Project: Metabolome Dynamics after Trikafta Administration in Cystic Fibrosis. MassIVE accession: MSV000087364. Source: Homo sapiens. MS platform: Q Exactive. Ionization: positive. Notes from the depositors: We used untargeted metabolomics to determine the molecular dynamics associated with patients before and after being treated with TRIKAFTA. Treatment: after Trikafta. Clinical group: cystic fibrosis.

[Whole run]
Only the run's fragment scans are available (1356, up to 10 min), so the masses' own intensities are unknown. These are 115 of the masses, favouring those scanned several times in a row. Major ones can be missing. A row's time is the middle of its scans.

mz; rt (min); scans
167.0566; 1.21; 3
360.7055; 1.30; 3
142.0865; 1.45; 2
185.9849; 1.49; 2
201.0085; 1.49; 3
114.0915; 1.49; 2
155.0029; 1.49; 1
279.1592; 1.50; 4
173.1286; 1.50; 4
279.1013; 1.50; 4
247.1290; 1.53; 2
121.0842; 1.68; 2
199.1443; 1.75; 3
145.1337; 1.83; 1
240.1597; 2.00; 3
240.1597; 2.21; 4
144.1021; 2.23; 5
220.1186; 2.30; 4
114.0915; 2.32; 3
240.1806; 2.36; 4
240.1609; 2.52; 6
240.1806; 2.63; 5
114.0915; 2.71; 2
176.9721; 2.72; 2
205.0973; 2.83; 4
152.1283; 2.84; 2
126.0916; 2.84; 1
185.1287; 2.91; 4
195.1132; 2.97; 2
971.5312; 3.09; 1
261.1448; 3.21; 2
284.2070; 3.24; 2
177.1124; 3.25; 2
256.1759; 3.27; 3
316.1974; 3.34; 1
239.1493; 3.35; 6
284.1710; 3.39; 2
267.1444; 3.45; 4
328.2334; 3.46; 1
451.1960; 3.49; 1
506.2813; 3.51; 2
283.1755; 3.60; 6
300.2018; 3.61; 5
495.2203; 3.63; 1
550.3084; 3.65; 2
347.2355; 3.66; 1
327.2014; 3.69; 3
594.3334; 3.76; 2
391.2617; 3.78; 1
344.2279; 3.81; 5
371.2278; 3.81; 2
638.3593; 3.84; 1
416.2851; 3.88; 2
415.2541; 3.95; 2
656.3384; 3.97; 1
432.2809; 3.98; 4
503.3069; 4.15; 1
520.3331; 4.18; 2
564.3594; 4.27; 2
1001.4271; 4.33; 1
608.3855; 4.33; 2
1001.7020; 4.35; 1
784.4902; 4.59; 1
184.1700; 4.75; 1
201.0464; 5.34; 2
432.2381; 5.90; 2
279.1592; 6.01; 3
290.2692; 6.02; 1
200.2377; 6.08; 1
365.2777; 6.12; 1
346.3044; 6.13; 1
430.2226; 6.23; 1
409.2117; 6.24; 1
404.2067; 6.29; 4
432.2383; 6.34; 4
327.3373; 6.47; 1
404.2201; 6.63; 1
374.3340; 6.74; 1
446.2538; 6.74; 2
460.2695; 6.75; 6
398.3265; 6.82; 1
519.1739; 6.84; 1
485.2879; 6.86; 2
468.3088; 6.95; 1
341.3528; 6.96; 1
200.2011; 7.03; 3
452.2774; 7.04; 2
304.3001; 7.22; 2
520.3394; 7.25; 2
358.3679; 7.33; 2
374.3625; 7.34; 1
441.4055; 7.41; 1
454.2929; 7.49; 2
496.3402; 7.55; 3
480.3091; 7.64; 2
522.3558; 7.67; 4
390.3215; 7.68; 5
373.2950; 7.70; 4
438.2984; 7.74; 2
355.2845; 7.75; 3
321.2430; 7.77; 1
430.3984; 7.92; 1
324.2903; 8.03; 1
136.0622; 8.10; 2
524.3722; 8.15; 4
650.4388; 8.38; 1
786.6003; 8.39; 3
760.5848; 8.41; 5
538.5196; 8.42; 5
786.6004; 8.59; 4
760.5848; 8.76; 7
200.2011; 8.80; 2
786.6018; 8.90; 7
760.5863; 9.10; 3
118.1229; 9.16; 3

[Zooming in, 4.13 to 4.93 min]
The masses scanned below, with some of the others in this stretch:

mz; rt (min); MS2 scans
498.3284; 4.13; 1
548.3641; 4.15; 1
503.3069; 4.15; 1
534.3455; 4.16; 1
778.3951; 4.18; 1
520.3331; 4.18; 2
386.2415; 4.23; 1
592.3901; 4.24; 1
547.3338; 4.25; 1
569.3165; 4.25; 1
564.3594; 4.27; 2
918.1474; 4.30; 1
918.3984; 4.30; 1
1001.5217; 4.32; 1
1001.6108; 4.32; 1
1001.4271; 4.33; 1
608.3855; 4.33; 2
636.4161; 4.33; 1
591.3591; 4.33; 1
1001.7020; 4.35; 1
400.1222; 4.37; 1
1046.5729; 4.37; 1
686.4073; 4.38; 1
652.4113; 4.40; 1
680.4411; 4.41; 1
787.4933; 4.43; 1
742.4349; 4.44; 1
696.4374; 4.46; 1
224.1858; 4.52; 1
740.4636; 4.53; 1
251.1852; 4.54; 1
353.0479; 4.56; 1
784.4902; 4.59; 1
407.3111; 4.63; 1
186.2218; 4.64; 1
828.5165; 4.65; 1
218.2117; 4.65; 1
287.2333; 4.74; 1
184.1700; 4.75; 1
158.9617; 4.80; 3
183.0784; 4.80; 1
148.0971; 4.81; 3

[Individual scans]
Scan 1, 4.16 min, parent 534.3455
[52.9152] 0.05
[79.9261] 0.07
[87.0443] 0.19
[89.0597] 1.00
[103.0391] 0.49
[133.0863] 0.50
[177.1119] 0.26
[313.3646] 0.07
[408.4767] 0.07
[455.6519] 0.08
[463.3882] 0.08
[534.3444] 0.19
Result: C23H52NO12+; most likely C23H48O12 as [M+NH4]+. No structure assigned. Estimated probability 0.89. Class: Organooxygen compounds.
Peaks: 534.3444: C23H52NO12+ (precursor) | 177.1119: C8H17O4+ | 133.0863: C6H13O3+ | 103.0391: C4H7O3+ | 89.0597: C4H9O2+ | 87.0443: C4H7O2+

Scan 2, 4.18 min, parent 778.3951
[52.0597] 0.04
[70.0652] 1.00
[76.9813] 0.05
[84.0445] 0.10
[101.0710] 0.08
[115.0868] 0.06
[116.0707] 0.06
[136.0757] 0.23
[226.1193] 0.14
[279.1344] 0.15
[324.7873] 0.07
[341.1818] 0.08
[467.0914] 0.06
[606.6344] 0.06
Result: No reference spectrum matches. Formula: undetermined. By mass alone: 136.0757 C8H10NO+, 116.0707 C5H10NO2+, 115.0868 C5H11N2O+, 101.0710 C4H9N2O+, 84.0445 C4H6NO+, 70.0652 C4H8N+.

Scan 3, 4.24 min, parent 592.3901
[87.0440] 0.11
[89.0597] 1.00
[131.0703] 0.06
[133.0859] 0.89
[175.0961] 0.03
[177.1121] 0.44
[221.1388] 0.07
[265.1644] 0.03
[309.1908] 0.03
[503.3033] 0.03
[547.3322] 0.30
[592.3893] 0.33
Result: C26H58NO13+; most likely C26H54O13 as [M+NH4]+. No structure assigned. Estimated probability 0.77.
Peaks: 592.3893: C26H58NO13+ (precursor) | 547.3322: C24H51O13+ | 221.1388: C10H21O5+ | 177.1121: C8H17O4+ | 133.0859: C6H13O3+ | 131.0703: C6H11O3+ | 89.0597: C4H9O2+ | 87.0440: C4H7O2+
Candidates for C26H54O13 [M+NH4]+, with the chance of each: CCOCCOCCOCCOCCOCCOCCOCCOCCOCCOCCOCCOCCO, p=43% | OCCOCCOCCOCCOCCOCCCCOCCOCCOCCOCCOCCOCCO, p=5% | something else, p=52%

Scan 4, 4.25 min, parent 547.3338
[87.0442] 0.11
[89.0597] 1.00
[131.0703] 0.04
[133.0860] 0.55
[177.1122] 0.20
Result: [M+H]+ of C24H50O13, probably dodecaethylene glycol, OCCOCCOCCOCCOCCOCCOCCOCCOCCOCCOCCOCCO. Estimated probability 0.84.
Peaks: 177.1122: C8H17O4+ (piece *CCOCCOCCOCCO) | 133.0860: C6H13O3+ (piece *CCOCCOCCO) | 89.0597: C4H9O2+ (piece *CCOCCO) | 87.0442: C4H7O2+
Candidates for C24H50O13 [M+H]+, with the chance of each: dodecaethylene glycol, OCCOCCOCCOCCOCCOCCOCCOCCOCCOCCOCCOCCO, p=84% | something else, p=16%

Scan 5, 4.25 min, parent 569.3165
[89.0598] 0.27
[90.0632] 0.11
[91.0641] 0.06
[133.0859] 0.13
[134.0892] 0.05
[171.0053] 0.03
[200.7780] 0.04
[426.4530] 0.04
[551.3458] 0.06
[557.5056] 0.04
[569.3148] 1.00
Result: Appears at about the same time as scan 4, and the two masses fit one molecule, C24H50O13, as [M+H]+ there and [M+Na]+ here. Tentatively dodecaethylene glycol, OCCOCCOCCOCCOCCOCCOCCOCCOCCOCCOCCOCCO or a related isomer (C24H50O13, [M+Na]+). Another ion of the same compound would help confirm this. Estimated probability 0.61.
Peaks: 569.3148: C24H50NaO13+ (precursor) | 133.0859: C6H13O3+ | 89.0598: C4H9O2+

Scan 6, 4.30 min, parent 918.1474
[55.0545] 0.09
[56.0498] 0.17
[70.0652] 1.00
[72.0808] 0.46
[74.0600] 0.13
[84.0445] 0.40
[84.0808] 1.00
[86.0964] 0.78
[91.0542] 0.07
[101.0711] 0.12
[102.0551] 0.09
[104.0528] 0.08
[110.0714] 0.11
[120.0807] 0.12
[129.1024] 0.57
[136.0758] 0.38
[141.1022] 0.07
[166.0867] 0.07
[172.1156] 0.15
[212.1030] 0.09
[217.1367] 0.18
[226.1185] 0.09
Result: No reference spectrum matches. Formula: undetermined. By mass alone: 166.0867 C9H12NO2+, 141.1022 C7H13N2O+, 136.0758 C8H10NO+, 129.1024 C6H13N2O+, 120.0807 C8H10N+, 110.0714 C5H8N3+, 102.0551 C4H8NO2+, 101.0711 C4H9N2O+, 91.0542 C7H7+, 86.0964 C5H12N+, 84.0808 C5H10N+, 84.0445 C4H6NO+, 74.0600 C3H8NO+, 72.0808 C4H10N+, 70.0652 C4H8N+, 56.0498 C3H6N+, 55.0545 C4H7+.

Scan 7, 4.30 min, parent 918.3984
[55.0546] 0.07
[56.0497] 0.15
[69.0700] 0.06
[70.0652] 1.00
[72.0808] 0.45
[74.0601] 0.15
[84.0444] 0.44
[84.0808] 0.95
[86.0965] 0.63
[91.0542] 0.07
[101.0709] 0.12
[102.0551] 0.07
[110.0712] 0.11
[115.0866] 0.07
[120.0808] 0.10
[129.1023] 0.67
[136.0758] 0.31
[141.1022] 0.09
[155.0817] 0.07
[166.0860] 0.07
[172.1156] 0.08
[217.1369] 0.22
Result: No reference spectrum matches. Formula: undetermined. By mass alone: 155.0817 C7H11N2O2+, 141.1022 C7H13N2O+, 136.0758 C8H10NO+, 129.1023 C6H13N2O+, 120.0808 C8H10N+, 115.0866 C5H11N2O+, 110.0712 C5H8N3+, 102.0551 C4H8NO2+, 101.0709 C4H9N2O+, 91.0542 C7H7+, 86.0965 C5H12N+, 84.0808 C5H10N+, 84.0444 C4H6NO+, 74.0601 C3H8NO+, 72.0808 C4H10N+, 70.0652 C4H8N+, 69.0700 C5H9+, 56.0497 C3H6N+, 55.0546 C4H7+.

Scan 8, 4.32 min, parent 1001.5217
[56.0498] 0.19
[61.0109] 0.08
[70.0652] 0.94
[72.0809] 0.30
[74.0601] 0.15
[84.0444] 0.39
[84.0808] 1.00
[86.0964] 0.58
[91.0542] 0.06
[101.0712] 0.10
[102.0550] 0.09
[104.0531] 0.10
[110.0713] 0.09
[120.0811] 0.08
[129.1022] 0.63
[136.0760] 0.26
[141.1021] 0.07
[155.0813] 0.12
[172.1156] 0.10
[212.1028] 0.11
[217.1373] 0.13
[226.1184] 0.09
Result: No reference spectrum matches. Formula: undetermined. By mass alone: 155.0813 C7H11N2O2+, 141.1021 C7H13N2O+, 136.0760 C8H10NO+, 129.1022 C6H13N2O+, 120.0811 C8H10N+, 110.0713 C5H8N3+, 102.0550 C4H8NO2+, 101.0712 C4H9N2O+, 91.0542 C7H7+, 86.0964 C5H12N+, 84.0808 C5H10N+, 84.0444 C4H6NO+, 74.0601 C3H8NO+, 72.0809 C4H10N+, 70.0652 C4H8N+, 56.0498 C3H6N+.

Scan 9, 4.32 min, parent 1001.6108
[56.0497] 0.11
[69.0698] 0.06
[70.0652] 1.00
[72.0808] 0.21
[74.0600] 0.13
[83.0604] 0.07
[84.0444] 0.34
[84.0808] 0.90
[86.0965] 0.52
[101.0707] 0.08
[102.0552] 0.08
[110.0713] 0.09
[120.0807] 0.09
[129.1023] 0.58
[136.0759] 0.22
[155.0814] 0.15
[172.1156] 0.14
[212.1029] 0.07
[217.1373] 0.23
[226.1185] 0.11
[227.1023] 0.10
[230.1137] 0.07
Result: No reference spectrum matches. Formula: undetermined. By mass alone: 155.0814 C7H11N2O2+, 136.0759 C8H10NO+, 129.1023 C6H13N2O+, 120.0807 C8H10N+, 110.0713 C5H8N3+, 102.0552 C4H8NO2+, 101.0707 C4H9N2O+, 86.0965 C5H12N+, 84.0808 C5H10N+, 84.0444 C4H6NO+, 83.0604 C4H7N2+, 74.0600 C3H8NO+, 72.0808 C4H10N+, 70.0652 C4H8N+, 69.0698 C5H9+, 56.0497 C3H6N+.

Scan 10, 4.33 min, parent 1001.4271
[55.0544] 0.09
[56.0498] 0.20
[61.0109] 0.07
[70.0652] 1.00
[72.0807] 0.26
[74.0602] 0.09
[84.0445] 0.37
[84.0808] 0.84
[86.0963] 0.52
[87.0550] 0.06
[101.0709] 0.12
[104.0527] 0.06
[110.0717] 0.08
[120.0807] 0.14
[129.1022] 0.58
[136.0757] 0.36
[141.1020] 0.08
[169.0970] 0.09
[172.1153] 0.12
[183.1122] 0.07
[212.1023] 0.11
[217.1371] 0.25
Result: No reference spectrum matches. Formula: undetermined. By mass alone: 136.0757 C8H10NO+, 129.1022 C6H13N2O+, 120.0807 C8H10N+, 101.0709 C4H9N2O+, 87.0550 C3H7N2O+, 86.0963 C5H12N+, 84.0808 C5H10N+, 84.0445 C4H6NO+, 74.0602 C3H8NO+, 72.0807 C4H10N+, 70.0652 C4H8N+, 56.0498 C3H6N+, 55.0544 C4H7+.

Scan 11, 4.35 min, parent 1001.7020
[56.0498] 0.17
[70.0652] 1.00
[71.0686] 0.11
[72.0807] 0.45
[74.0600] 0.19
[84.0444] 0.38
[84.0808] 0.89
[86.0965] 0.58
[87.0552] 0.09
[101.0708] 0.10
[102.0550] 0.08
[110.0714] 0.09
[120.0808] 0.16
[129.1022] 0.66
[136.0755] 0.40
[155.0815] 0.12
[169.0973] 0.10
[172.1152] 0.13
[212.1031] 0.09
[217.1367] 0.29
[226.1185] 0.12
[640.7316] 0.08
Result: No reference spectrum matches. Formula: undetermined. By mass alone: 169.0973 C8H13N2O2+, 155.0815 C7H11N2O2+, 136.0755 C8H10NO+, 129.1022 C6H13N2O+, 120.0808 C8H10N+, 110.0714 C5H8N3+, 102.0550 C4H8NO2+, 101.0708 C4H9N2O+, 87.0552 C3H7N2O+, 86.0965 C5H12N+, 84.0808 C5H10N+, 84.0444 C4H6NO+, 74.0600 C3H8NO+, 72.0807 C4H10N+, 70.0652 C4H8N+, 56.0498 C3H6N+.

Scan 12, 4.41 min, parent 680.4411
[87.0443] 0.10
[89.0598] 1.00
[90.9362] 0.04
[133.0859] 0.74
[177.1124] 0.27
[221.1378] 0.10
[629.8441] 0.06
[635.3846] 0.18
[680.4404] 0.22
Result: C30H66NO15+; most likely C30H62O15 as [M+NH4]+. No structure assigned. Estimated probability 0.86.
Peaks: 680.4404: C30H66NO15+ (precursor) | 635.3846: C28H59O15+ | 221.1378: C10H21O5+ | 177.1124: C8H17O4+ | 133.0859: C6H13O3+ | 89.0598: C4H9O2+ | 87.0443: C4H7O2+
Candidates for C30H62O15 [M+NH4]+, with the chance of each: CCOCCOCCOCCOCCOCCOCCOCCOCCOCCOCCOCCOCCOCCOCCO, p=43% | OCCOCCOCCOCCOCCOCCOCCCCOCCOCCOCCOCCOCCOCCOCCO, p=17% | something else, p=40%

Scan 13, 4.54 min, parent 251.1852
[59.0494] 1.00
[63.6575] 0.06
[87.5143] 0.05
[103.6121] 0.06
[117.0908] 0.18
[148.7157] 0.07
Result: The ion is C12H27O5+. Estimated probability 0.96.
Peaks: 117.0908: C6H13O2+ | 59.0494: C3H7O+
Candidates for C12H26O5 [M+H]+, with the chance of each: Tetrapropylene glycol, CC(O)COC(C)COC(C)COC(C)CO, p=13% | something else, p=87%

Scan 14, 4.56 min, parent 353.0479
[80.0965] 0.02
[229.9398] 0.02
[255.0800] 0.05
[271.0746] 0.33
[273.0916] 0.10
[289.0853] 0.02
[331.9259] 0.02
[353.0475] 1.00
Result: Best ion formula, uncertain: C19H13O5S+. Estimated probability 0.62.
Peaks: 353.0475: C19H13O5S+ (precursor) | 289.0853: C19H13O3+ | 273.0916: C19H13O2+ | 271.0746: C19H11O2+ | 255.0800: C19H11O+
Candidates for C19H12O5S [M+H]+, with the chance of each: 2-(3-oxoxanthen-9-yl)benzenesulfonic acid, O=c1ccc2c(-c3ccccc3S(=O)(=O)O)c3ccccc3oc-2c1, p=13% | O=S1(=O)OC2(c3ccccc3Oc3cc(O)ccc32)c2ccccc21 (in silico), p=11% | something else, p=76%

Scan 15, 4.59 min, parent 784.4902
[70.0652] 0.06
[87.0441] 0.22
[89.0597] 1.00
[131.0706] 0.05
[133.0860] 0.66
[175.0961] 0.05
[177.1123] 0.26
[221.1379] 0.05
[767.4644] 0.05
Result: [M+NH4]+ of C34H70O18, probably HO-PEG17-OH, OCCOCCOCCOCCOCCOCCOCCOCCOCCOCCOCCOCCOCCOCCOCCOCCOCCO. Estimated probability 0.87. Class: Organooxygen compounds.
Peaks: 767.4644: C34H71O18+ | 221.1379: C10H21O5+ (piece *CCOCCOCCOCCOCCO) | 177.1123: C8H17O4+ (piece *CCOCCOCCOCCO) | 175.0961: C8H15O4+ | 133.0860: C6H13O3+ (piece *CCOCCOCCO) | 131.0706: C6H11O3+ | 89.0597: C4H9O2+ (piece *CCOCCO) | 87.0441: C4H7O2+
Candidates for C34H70O18 [M+NH4]+, with the chance of each: HO-PEG17-OH, OCCOCCOCCOCCOCCOCCOCCOCCOCCOCCOCCOCCOCCOCCOCCOCCOCCO, p=87% | something else, p=13%

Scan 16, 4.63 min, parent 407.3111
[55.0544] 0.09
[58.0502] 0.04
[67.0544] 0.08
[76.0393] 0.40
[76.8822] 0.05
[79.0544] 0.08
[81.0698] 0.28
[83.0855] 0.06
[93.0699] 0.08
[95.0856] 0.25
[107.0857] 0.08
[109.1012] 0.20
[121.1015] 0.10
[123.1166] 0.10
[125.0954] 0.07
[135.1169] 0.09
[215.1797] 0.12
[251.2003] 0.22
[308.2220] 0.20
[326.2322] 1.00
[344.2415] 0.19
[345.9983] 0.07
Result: Best ion formula, uncertain: C20H43N2O6+. Estimated probability 0.74.
Peaks: 326.2322: C18H32NO4+ | 308.2220: C18H30NO3+ | 215.1797: C16H23+ | 135.1169: C10H15+ | 125.0954: C8H13O+ | 123.1166: C9H15+ | 121.1015: C9H13+ | 109.1012: C8H13+ | 107.0857: C8H11+ | 95.0856: C7H11+ | 93.0699: C7H9+ | 83.0855: C6H11+ | 81.0698: C6H9+ | 79.0544: C6H7+ | 76.0393: C2H6NO2+ | 67.0544: C5H7+ | 55.0544: C4H7+
Candidates for C20H39NO6 [M+NH4]+, with the chance of each: O=C(O)CCCNC(=O)CCCCCCCC(O)C(O)CCCCCCO (in silico), p=9% | O=C(O)CNC(=O)CCCCCCCC(O)C(O)CCCCCCCCO (in silico), p=4% | something else, p=87%

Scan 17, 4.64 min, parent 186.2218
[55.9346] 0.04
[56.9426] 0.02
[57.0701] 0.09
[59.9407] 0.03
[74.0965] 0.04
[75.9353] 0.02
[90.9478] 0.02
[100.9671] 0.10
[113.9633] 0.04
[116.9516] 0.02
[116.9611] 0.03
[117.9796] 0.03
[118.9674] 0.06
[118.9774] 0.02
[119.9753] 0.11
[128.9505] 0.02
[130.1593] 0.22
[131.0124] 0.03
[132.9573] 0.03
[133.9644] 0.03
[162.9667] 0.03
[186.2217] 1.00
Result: The ion is C12H28N+.

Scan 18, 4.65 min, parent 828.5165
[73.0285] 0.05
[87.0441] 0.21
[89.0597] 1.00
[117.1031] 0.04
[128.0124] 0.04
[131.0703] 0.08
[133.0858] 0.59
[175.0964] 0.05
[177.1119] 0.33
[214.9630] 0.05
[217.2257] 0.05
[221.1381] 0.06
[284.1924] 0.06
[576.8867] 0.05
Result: [M+NH4]+ of C36H74O19; best candidate, uncertain: OCCOCCOCCOCCOCCOCCOCCOCCOCCOCCOCCOCCOCCOCCOCCOCCOCCOCCO. Estimated probability 0.69. Class: Organooxygen compounds.
Peaks: 221.1381: C10H21O5+ | 177.1119: C8H17O4+ | 175.0964: C8H15O4+ | 133.0858: C6H13O3+ | 131.0703: C6H11O3+ | 89.0597: C4H9O2+ | 87.0441: C4H7O2+ | 73.0285: C3H5O2+
Candidates for C36H74O19 [M+NH4]+, with the chance of each: OCCOCCOCCOCCOCCOCCOCCOCCOCCOCCOCCOCCOCCOCCOCCOCCOCCOCCO, p=69% | something else, p=31%

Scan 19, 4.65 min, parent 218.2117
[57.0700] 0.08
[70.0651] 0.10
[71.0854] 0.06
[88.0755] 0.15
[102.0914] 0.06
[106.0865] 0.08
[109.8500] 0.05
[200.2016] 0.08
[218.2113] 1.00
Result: [M+H]+ of C12H27NO2; best candidate, uncertain: 2-[2-hydroxyethyl(octyl)amino]ethanol, CCCCCCCCN(CCO)CCO. Estimated probability 0.60. Class: Organonitrogen compounds.
Peaks: 218.2113: C12H28NO2+ (precursor) | 200.2016: C12H26NO+ | 106.0865: C4H12NO2+ | 102.0914: C5H12NO+ | 88.0755: C4H10NO+ | 71.0854: C5H11+ | 70.0651: C4H8N+ | 57.0700: C4H9+
Candidates, with the chance of each: 2-[2-hydroxyethyl(octyl)amino]ethanol, CCCCCCCCN(CCO)CCO as [M+H]+, p=60% | Dodecanoic acid, CCCCCCCCCCCC(=O)O as [M+NH4]+, p=7% | something else, p=33%

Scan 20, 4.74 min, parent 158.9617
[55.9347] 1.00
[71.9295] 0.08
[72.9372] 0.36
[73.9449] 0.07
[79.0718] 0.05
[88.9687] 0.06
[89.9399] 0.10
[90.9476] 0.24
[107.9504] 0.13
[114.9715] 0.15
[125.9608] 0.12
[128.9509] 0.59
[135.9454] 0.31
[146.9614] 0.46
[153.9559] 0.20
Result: Likely salt cluster ion. Estimated probability 0.80.

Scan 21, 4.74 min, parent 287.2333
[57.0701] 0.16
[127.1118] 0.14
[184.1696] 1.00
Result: [M+H]+ of C15H30N2O3, probably carboxymethyl-dimethyl-[3-(octanoylamino)propyl]azanium, CCCCCCCC(=O)NCCC[N+](C)(C)CC(=O)[O-]. Estimated probability 0.72. Class: Carboxylic acids and derivatives.
Peaks: 184.1696: C11H22NO+ (piece *CCCNC(=O)CCCCCCC) | 127.1118: C8H15O+ (piece *C(=O)CCCCCCC) | 57.0701: C4H9+ (piece *CCCC)
Candidates for C15H30N2O3 [M+H]+, with the chance of each: carboxymethyl-dimethyl-[3-(octanoylamino)propyl]azanium, CCCCCCCC(=O)NCCC[N+](C)(C)CC(=O)[O-], p=72% | something else, p=28%

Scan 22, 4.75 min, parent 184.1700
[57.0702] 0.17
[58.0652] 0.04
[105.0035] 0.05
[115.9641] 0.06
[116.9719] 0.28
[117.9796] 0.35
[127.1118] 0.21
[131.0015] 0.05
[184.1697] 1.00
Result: The ion is C11H22NO+.

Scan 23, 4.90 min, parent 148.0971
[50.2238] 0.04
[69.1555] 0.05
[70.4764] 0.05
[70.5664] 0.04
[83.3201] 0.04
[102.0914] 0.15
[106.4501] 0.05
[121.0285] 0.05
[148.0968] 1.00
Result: The ion is C6H14NO3+.

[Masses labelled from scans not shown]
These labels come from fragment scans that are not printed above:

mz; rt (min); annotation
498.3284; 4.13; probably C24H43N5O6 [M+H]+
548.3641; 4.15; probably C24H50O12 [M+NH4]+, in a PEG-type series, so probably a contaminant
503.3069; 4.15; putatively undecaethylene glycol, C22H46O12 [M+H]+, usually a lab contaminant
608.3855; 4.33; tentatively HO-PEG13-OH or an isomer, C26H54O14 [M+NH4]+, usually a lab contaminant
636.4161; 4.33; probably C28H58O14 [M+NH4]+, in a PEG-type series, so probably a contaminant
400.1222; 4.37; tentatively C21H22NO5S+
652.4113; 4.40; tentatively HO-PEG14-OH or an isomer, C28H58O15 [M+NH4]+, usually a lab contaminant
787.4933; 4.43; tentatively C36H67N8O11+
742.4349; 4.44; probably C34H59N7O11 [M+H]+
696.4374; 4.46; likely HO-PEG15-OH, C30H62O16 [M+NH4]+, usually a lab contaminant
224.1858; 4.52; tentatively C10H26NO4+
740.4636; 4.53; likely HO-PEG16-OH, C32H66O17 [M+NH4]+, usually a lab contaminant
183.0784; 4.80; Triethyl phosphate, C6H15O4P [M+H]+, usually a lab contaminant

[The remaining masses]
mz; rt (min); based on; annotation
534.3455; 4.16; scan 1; probably C23H48O12 [M+NH4]+
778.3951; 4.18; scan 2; unknown
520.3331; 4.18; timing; probably [M+NH4]+ of the molecule that gives 503.3069 (putatively undecaethylene glycol), usually a lab contaminant
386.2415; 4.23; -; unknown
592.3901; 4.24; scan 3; probably C26H54O13 [M+NH4]+, in a PEG-type series, so probably a contaminant
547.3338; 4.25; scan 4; likely dodecaethylene glycol, C24H50O13 [M+H]+, usually a lab contaminant
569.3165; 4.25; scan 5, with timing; probably [M+Na]+ of the molecule that gives 547.3338 (likely dodecaethylene glycol), usually a lab contaminant
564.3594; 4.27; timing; probably [M+NH4]+ of the molecule that gives 547.3338 (likely dodecaethylene glycol), usually a lab contaminant
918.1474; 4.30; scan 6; unknown
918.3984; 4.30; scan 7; unknown
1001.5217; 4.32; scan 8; unknown
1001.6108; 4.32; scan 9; unknown
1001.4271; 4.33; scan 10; unknown
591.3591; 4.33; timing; probably [M+H]+ of the molecule that gives 608.3855 (tentatively HO-PEG13-OH or an isomer), usually a lab contaminant
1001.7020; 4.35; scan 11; unknown
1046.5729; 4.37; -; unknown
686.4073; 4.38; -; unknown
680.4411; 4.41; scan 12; probably C30H62O15 [M+NH4]+, in a PEG-type series, so probably a contaminant
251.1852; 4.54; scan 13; C12H27O5+
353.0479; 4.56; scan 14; tentatively C19H13O5S+
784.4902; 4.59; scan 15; likely HO-PEG17-OH, C34H70O18 [M+NH4]+, usually a lab contaminant
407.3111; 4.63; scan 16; tentatively C20H43N2O6+
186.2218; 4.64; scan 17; probably C12H28N+
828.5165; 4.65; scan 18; tentatively OCCOCCOCCOCCOCCOCCOCCOCCOCCOCCOCCOCCOCCOCCOCCOCCOCCOCCO, C36H74O19 [M+NH4]+, usually a lab contaminant
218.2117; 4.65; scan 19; tentatively 2-[2-hydroxyethyl(octyl)amino]ethanol, C12H27NO2 [M+H]+, usually a lab contaminant
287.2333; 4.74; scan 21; likely carboxymethyl-dimethyl-[3-(octanoylamino)propyl]azanium, C15H30N2O3 [M+H]+, usually a lab contaminant
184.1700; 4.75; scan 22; probably C11H22NO+
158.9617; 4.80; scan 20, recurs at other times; probably a salt cluster ion (perhaps background, or a peak's tail)
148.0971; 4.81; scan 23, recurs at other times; probably C6H14NO3+ (perhaps background, or a peak's tail)

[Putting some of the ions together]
- At 4.15 min, 2 masses probably come from one molecule, putatively undecaethylene glycol (C22H46O12), usually a lab contaminant: 503.3069 [M+H]+ and 520.3331 [M+NH4]+.
- At 4.25 min, 3 masses probably come from one molecule, likely dodecaethylene glycol (C24H50O13), usually a lab contaminant: 547.3338 [M+H]+, 569.3165 [M+Na]+ and 564.3594 [M+NH4]+.
- At 4.33 min, 2 masses probably come from one molecule, tentatively HO-PEG13-OH or an isomer (C26H54O14), usually a lab contaminant: 608.3855 [M+NH4]+ and 591.3591 [M+H]+.